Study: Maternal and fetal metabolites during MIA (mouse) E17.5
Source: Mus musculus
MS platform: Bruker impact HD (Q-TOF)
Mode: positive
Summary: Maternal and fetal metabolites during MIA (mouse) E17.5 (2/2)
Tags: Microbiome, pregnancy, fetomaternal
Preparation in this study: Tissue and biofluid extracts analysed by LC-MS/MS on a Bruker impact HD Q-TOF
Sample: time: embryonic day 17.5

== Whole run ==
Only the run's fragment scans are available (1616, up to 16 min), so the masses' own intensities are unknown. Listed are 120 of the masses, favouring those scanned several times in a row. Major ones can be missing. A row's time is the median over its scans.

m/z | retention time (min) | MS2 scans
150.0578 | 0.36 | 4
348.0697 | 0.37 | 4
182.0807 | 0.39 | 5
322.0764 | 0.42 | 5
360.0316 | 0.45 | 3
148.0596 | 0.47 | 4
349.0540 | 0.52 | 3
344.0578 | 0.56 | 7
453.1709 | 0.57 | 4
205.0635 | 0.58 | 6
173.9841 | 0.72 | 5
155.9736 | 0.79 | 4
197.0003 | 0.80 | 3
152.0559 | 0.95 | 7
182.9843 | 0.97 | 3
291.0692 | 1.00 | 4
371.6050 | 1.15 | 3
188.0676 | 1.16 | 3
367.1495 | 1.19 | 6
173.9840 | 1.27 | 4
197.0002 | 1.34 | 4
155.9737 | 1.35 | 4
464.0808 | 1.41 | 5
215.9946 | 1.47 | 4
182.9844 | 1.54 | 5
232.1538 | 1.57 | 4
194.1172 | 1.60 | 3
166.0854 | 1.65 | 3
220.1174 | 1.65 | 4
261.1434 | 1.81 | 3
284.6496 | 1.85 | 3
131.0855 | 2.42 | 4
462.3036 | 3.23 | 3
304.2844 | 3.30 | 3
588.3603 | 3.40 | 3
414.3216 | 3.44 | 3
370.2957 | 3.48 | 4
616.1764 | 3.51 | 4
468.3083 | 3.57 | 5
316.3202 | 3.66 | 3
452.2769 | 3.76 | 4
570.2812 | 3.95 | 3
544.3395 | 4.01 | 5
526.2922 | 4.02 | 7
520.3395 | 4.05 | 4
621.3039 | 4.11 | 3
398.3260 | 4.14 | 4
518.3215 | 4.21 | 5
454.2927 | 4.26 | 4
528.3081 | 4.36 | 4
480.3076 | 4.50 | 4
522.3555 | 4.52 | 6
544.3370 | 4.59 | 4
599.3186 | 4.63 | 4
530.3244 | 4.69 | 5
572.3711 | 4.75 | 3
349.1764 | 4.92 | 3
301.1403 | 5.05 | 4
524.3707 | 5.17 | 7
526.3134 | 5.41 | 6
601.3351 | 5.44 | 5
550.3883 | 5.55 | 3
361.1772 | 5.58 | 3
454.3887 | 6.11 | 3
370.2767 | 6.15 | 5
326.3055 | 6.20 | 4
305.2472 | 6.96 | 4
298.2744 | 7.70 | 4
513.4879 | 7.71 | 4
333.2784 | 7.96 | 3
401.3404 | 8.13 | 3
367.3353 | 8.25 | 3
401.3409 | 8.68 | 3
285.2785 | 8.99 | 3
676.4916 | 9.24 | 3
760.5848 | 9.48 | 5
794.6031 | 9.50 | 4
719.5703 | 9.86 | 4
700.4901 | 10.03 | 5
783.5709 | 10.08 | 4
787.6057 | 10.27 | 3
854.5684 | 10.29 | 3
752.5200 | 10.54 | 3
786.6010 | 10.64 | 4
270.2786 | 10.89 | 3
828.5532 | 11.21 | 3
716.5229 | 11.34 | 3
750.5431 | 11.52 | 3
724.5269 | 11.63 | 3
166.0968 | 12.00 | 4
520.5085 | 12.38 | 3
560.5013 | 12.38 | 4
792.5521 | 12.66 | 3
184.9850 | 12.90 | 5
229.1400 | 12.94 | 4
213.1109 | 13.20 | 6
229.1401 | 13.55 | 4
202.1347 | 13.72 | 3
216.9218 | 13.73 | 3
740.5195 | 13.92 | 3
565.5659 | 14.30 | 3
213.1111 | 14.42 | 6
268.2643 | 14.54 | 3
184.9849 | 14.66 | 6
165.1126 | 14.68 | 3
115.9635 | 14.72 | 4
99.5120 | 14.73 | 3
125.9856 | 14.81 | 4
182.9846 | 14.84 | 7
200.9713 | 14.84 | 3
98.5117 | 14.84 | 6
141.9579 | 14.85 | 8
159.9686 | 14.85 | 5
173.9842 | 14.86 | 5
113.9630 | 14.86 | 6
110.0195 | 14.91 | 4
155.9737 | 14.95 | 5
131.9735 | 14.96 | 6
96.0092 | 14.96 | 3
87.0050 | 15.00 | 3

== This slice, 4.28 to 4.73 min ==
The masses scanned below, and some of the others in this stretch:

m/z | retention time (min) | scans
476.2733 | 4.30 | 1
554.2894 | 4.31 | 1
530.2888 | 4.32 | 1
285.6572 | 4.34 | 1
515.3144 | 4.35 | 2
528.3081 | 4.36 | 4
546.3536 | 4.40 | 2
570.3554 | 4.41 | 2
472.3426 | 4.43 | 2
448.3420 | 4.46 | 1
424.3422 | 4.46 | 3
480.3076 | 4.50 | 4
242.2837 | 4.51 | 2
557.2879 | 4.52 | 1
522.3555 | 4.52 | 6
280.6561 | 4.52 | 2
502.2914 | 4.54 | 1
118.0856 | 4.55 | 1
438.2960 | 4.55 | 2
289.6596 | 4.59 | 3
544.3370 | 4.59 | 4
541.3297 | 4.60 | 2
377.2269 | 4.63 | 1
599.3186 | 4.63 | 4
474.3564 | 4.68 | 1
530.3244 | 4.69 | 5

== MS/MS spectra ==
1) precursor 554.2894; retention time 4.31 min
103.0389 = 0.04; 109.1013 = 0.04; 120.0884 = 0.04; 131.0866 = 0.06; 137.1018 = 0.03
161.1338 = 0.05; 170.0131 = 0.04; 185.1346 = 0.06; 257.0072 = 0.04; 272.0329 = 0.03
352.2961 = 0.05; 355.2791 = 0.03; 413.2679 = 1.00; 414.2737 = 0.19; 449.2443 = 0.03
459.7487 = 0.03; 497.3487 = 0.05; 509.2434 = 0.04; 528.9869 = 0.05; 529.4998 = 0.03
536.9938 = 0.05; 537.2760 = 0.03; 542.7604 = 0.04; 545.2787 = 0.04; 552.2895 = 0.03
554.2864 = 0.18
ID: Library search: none. Tentative formulas, best first: C27H44N3O7S+ 0.08. Neutral losses: C2H8NO4P to 413.2679.

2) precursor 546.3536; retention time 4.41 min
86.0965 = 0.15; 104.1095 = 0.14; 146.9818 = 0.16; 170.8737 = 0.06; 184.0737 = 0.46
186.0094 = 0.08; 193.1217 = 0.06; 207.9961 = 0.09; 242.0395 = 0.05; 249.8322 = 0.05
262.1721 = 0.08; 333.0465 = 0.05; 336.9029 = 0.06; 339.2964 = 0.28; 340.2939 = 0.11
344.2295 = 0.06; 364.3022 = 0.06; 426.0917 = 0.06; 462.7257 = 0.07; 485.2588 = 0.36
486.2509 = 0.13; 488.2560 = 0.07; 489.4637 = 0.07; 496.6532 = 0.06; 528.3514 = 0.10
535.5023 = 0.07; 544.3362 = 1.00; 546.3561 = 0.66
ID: Ion formula probably C28H53NO7P+.

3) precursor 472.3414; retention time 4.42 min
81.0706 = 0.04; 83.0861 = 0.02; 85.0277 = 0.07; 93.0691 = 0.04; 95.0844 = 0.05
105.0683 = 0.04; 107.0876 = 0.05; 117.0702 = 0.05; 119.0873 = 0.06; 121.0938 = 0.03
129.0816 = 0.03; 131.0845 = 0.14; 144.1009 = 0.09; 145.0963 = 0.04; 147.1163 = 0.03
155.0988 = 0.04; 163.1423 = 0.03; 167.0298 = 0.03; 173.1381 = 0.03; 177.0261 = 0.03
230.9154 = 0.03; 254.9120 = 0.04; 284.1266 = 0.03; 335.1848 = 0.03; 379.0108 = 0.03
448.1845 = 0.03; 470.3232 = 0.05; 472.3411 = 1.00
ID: Ion formula probably C29H46NO4+.

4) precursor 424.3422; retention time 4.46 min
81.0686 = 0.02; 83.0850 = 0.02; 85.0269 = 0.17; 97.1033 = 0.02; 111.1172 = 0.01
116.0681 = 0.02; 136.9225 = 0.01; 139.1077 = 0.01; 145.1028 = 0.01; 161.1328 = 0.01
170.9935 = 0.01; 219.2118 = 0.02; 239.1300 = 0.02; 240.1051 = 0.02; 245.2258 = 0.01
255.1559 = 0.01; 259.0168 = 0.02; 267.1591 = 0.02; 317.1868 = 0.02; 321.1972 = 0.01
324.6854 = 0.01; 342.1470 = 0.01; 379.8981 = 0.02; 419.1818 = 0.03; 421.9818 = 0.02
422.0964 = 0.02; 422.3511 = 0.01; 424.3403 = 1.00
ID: Composition C25H46NO4+; not identified further.

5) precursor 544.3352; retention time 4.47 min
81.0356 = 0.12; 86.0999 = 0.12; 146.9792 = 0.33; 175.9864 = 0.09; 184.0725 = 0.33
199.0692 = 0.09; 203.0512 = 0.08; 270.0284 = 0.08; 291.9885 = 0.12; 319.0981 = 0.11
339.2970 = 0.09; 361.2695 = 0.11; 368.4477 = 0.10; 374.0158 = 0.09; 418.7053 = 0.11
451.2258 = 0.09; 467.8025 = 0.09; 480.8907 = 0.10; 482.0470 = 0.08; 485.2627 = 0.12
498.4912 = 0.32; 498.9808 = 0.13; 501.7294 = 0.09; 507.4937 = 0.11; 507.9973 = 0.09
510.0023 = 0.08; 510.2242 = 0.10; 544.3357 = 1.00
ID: Ion formula probably C26H52NNaO7P+. This scan alone may not settle the call.

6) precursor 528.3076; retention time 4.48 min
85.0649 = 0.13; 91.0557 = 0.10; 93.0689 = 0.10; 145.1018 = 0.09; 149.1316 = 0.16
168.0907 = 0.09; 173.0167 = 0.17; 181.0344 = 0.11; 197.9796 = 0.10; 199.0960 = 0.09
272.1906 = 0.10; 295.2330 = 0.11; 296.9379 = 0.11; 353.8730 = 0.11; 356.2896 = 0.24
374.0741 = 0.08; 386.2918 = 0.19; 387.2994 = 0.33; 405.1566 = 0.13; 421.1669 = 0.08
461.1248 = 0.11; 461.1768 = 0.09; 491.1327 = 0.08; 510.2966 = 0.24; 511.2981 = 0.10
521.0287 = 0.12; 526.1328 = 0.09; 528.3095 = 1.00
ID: Ion formula probably C27H47NO7P+. This scan alone may not settle the call.

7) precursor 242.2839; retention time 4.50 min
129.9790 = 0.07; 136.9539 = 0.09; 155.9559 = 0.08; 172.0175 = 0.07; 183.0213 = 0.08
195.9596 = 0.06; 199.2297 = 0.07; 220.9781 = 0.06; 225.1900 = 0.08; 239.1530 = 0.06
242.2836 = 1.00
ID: Ion formula probably C16H36N+.

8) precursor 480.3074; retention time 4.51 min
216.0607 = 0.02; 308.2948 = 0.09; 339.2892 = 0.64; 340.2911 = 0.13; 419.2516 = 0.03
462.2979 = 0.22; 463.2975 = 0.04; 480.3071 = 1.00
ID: Lipid: LPE 18:1 (C23H46NO7P, [M+H]+).
Peak assignments:
- 480.3071: C23H47NO7P+ precursor
- 462.2979: C23H45NO6P+
- 339.2892: C21H39O3+
- 308.2948: C20H38NO+

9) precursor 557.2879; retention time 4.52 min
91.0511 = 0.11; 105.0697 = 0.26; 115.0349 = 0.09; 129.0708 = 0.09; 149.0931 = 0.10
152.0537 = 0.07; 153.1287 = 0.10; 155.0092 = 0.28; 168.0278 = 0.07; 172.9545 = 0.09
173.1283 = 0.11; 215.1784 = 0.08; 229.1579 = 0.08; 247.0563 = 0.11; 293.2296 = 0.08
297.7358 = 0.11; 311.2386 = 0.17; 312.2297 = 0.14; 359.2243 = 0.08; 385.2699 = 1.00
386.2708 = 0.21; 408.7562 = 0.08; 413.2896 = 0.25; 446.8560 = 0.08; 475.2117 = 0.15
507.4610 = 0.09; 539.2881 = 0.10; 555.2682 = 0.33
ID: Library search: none. No confident formula. Small ions: 173.1283 C8H17N2O2+, 105.0697 C8H9+.

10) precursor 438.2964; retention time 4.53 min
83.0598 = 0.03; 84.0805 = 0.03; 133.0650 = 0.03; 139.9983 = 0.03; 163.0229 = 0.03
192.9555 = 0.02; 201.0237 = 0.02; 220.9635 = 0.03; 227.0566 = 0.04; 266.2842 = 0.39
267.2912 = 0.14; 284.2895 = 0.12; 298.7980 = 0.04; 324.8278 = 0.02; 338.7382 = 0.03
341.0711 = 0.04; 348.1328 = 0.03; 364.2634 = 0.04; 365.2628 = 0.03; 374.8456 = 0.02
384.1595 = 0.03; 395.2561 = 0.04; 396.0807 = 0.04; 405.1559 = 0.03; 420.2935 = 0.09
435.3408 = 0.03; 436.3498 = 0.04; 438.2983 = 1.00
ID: A weak lead: LPE O-16:1, C21H44NO6P, [M+H]+.
Peak assignments:
- 438.2983: C21H45NO6P+ precursor
- 395.2561: C19H40O6P+
- 266.2842: C18H36N+
- 133.0650: C9H9O+
- 84.0805: C5H10N+

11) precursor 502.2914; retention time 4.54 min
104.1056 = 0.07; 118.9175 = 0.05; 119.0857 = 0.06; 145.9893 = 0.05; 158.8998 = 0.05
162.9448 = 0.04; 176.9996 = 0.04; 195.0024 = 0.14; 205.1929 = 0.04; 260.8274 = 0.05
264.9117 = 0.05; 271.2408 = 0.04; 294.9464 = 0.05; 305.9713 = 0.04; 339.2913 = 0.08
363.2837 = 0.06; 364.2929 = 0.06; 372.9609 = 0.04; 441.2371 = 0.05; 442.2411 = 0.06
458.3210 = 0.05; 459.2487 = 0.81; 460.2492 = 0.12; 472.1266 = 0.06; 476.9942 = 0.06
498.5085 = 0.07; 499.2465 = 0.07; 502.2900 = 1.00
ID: Elutes with scan 8, and the two masses fit one molecule, C23H46NO7P, as [M+H]+ there and [M+Na]+ here. The ion is then C23H46NNaO7P+.

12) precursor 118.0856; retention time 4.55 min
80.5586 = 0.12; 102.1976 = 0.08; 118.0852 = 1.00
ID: Ion formula probably C5H12NO2+. This scan alone may not settle the call.

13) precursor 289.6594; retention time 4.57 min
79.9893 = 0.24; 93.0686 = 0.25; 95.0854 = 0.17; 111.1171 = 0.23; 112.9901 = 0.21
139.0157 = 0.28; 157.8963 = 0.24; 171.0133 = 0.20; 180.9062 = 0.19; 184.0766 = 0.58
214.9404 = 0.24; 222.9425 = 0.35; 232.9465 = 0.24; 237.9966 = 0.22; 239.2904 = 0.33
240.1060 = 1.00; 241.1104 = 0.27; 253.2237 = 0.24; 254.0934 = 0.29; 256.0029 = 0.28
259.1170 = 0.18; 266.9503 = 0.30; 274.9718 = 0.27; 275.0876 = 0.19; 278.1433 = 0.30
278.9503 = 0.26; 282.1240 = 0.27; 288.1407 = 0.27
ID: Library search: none. No confident formula.

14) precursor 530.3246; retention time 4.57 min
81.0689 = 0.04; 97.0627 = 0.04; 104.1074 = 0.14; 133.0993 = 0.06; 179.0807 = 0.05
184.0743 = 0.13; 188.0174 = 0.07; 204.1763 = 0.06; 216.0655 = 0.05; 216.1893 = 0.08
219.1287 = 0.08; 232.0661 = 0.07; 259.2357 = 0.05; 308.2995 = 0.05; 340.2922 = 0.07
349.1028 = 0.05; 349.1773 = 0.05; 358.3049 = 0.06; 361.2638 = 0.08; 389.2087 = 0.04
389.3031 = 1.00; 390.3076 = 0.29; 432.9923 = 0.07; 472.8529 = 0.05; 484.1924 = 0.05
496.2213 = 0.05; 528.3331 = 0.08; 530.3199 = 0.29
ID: Composition C27H49NO7P+; not identified further.
Peak assignments:
- 530.3199: C27H49NO7P+ precursor
- 389.3031: C25H41O3+
- 389.2087: C19H34O6P+
- 349.1773: C16H30O6P+
- 216.0655: C12H10NO3+
- 104.1074: C5H14NO+
- 81.0689: C6H9+

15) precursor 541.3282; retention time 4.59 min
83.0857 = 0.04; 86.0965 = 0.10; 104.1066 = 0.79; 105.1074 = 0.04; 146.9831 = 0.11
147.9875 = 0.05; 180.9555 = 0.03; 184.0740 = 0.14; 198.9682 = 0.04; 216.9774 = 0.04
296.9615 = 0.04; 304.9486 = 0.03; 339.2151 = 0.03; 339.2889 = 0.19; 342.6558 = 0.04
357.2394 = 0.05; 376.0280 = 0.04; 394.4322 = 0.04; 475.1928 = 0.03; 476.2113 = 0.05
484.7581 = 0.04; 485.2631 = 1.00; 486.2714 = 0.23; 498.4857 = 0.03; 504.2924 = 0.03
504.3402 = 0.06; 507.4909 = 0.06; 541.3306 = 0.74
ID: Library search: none. No confident formula. Neutral losses: C4H8 to 485.2631. Small ions: 104.1066 C5H14NO+, 86.0965 C5H12N+.

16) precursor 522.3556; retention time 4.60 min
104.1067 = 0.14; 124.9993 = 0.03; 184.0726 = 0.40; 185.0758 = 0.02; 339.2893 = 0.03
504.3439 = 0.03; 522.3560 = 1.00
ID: [M+H]+ of LPC 18:1, C26H52NO7P (rule-based lipid annotation).
Peak assignments:
- 522.3560: C26H53NO7P+ precursor
- 504.3439: C26H51NO6P+
- 339.2893: C21H39O3+
- 184.0726: C5H15NO4P+
- 124.9993: C2H6O4P+
- 104.1067: C5H14NO+

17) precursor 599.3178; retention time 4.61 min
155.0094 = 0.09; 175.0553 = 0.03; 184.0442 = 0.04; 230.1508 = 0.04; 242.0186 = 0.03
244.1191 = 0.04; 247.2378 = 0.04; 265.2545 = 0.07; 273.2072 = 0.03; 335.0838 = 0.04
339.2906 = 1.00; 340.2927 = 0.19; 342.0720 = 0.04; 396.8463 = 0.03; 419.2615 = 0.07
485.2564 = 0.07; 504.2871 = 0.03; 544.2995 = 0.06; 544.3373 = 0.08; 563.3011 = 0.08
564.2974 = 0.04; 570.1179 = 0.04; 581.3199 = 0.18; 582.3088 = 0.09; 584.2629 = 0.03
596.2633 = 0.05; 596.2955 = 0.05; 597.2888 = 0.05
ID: Ion formula probably C27H52O12P+.

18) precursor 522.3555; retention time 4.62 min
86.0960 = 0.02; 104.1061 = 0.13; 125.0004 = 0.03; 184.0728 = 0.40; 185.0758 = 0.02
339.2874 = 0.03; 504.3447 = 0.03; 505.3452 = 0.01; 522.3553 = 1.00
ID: Lipid: LPC 18:1 (C26H52NO7P, [M+H]+).
Peak assignments:
- 522.3553: C26H53NO7P+ precursor
- 504.3447: C26H51NO6P+
- 339.2874: C21H39O3+
- 184.0728: C5H15NO4P+
- 104.1061: C5H14NO+
- 86.0960: C5H12N+

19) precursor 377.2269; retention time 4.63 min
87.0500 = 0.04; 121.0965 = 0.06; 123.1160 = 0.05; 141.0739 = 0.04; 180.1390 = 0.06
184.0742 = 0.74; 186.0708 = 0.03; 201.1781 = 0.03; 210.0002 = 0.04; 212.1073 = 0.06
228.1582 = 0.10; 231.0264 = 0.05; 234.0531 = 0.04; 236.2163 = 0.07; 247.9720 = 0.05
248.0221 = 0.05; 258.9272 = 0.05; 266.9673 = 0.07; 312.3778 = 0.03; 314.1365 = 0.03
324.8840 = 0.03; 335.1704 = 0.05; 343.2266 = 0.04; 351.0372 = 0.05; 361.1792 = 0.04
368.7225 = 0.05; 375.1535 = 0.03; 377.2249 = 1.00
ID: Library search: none. No confident formula. Small ions: 123.1160 C9H15+, 121.0965 C4H13N2O2+.

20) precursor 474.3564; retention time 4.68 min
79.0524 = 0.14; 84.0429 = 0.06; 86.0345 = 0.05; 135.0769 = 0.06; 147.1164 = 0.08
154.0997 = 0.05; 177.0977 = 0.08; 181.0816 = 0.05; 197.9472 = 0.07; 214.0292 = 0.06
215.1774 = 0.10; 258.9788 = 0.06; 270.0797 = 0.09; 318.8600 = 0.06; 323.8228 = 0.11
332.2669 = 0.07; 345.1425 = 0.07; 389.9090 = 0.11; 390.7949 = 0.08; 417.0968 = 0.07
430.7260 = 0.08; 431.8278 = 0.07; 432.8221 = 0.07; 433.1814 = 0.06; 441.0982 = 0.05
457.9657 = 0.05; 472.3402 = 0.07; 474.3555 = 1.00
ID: Ion formula probably C29H48NO4+.

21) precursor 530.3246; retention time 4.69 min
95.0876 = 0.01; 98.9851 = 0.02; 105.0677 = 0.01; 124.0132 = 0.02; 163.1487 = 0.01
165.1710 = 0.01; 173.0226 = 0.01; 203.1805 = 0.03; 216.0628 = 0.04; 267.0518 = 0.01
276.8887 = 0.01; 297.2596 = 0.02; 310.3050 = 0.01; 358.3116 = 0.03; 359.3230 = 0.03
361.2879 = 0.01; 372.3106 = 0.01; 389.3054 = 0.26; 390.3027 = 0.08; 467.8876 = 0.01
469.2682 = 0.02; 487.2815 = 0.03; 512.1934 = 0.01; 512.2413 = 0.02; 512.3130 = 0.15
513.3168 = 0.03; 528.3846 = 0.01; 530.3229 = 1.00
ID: Lipid LPE 22:4 (C27H48NO7P, [M+H]+); chains and positions are not fixed.
Peak assignments:
- 530.3229: C27H49NO7P+ precursor
- 512.3130: C27H47NO6P+
- 487.2815: C25H44O7P+
- 469.2682: C25H42O6P+
- 389.3054: C25H41O3+
- 372.3106: C21H42NO4+
- 216.0628: C5H15NO6P+

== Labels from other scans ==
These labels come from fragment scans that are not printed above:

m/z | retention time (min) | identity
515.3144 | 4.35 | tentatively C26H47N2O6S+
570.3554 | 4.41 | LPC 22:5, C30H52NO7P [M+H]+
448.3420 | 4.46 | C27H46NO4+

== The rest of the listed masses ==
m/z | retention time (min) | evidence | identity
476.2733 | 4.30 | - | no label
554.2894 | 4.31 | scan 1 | no label
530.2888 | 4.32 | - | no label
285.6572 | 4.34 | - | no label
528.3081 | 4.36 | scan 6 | tentatively C27H47NO7P+
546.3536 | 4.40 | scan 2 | tentatively C28H53NO7P+
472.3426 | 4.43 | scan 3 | tentatively C29H46NO4+
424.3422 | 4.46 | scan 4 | probably C25H46NO4+
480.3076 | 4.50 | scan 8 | LPE 18:1, C23H46NO7P [M+H]+
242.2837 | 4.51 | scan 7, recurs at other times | tentatively C16H36N+ (perhaps background, or a peak's tail)
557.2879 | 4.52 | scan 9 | no label
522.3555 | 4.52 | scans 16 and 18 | LPC 18:1, C26H52NO7P [M+H]+
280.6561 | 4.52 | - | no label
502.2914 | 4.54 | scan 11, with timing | probably [M+Na]+ of the molecule that gives 480.3076 (LPE 18:1)
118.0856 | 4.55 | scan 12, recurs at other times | tentatively C5H12NO2+ (perhaps background, or a peak's tail)
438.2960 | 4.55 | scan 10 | tentatively LPE O-16:1, C21H44NO6P [M+H]+
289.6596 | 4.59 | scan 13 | no label
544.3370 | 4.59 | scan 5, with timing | probably [M+Na]+ of the molecule that gives 522.3555 (LPC 18:1)
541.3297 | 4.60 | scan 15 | no label
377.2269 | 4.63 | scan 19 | no label
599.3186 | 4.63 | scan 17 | tentatively C27H52O12P+
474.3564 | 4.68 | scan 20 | tentatively C29H48NO4+
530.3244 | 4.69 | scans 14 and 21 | LPE 22:4, C27H48NO7P [M+H]+

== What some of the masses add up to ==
- At 4.50 min, 2 masses probably come from one molecule, LPE 18:1 (C23H46NO7P): 480.3076 [M+H]+ and 502.2914 [M+Na]+.
- At 4.52 min, 2 masses probably come from one molecule, LPC 18:1 (C26H52NO7P): 522.3555 [M+H]+ and 544.3370 [M+Na]+.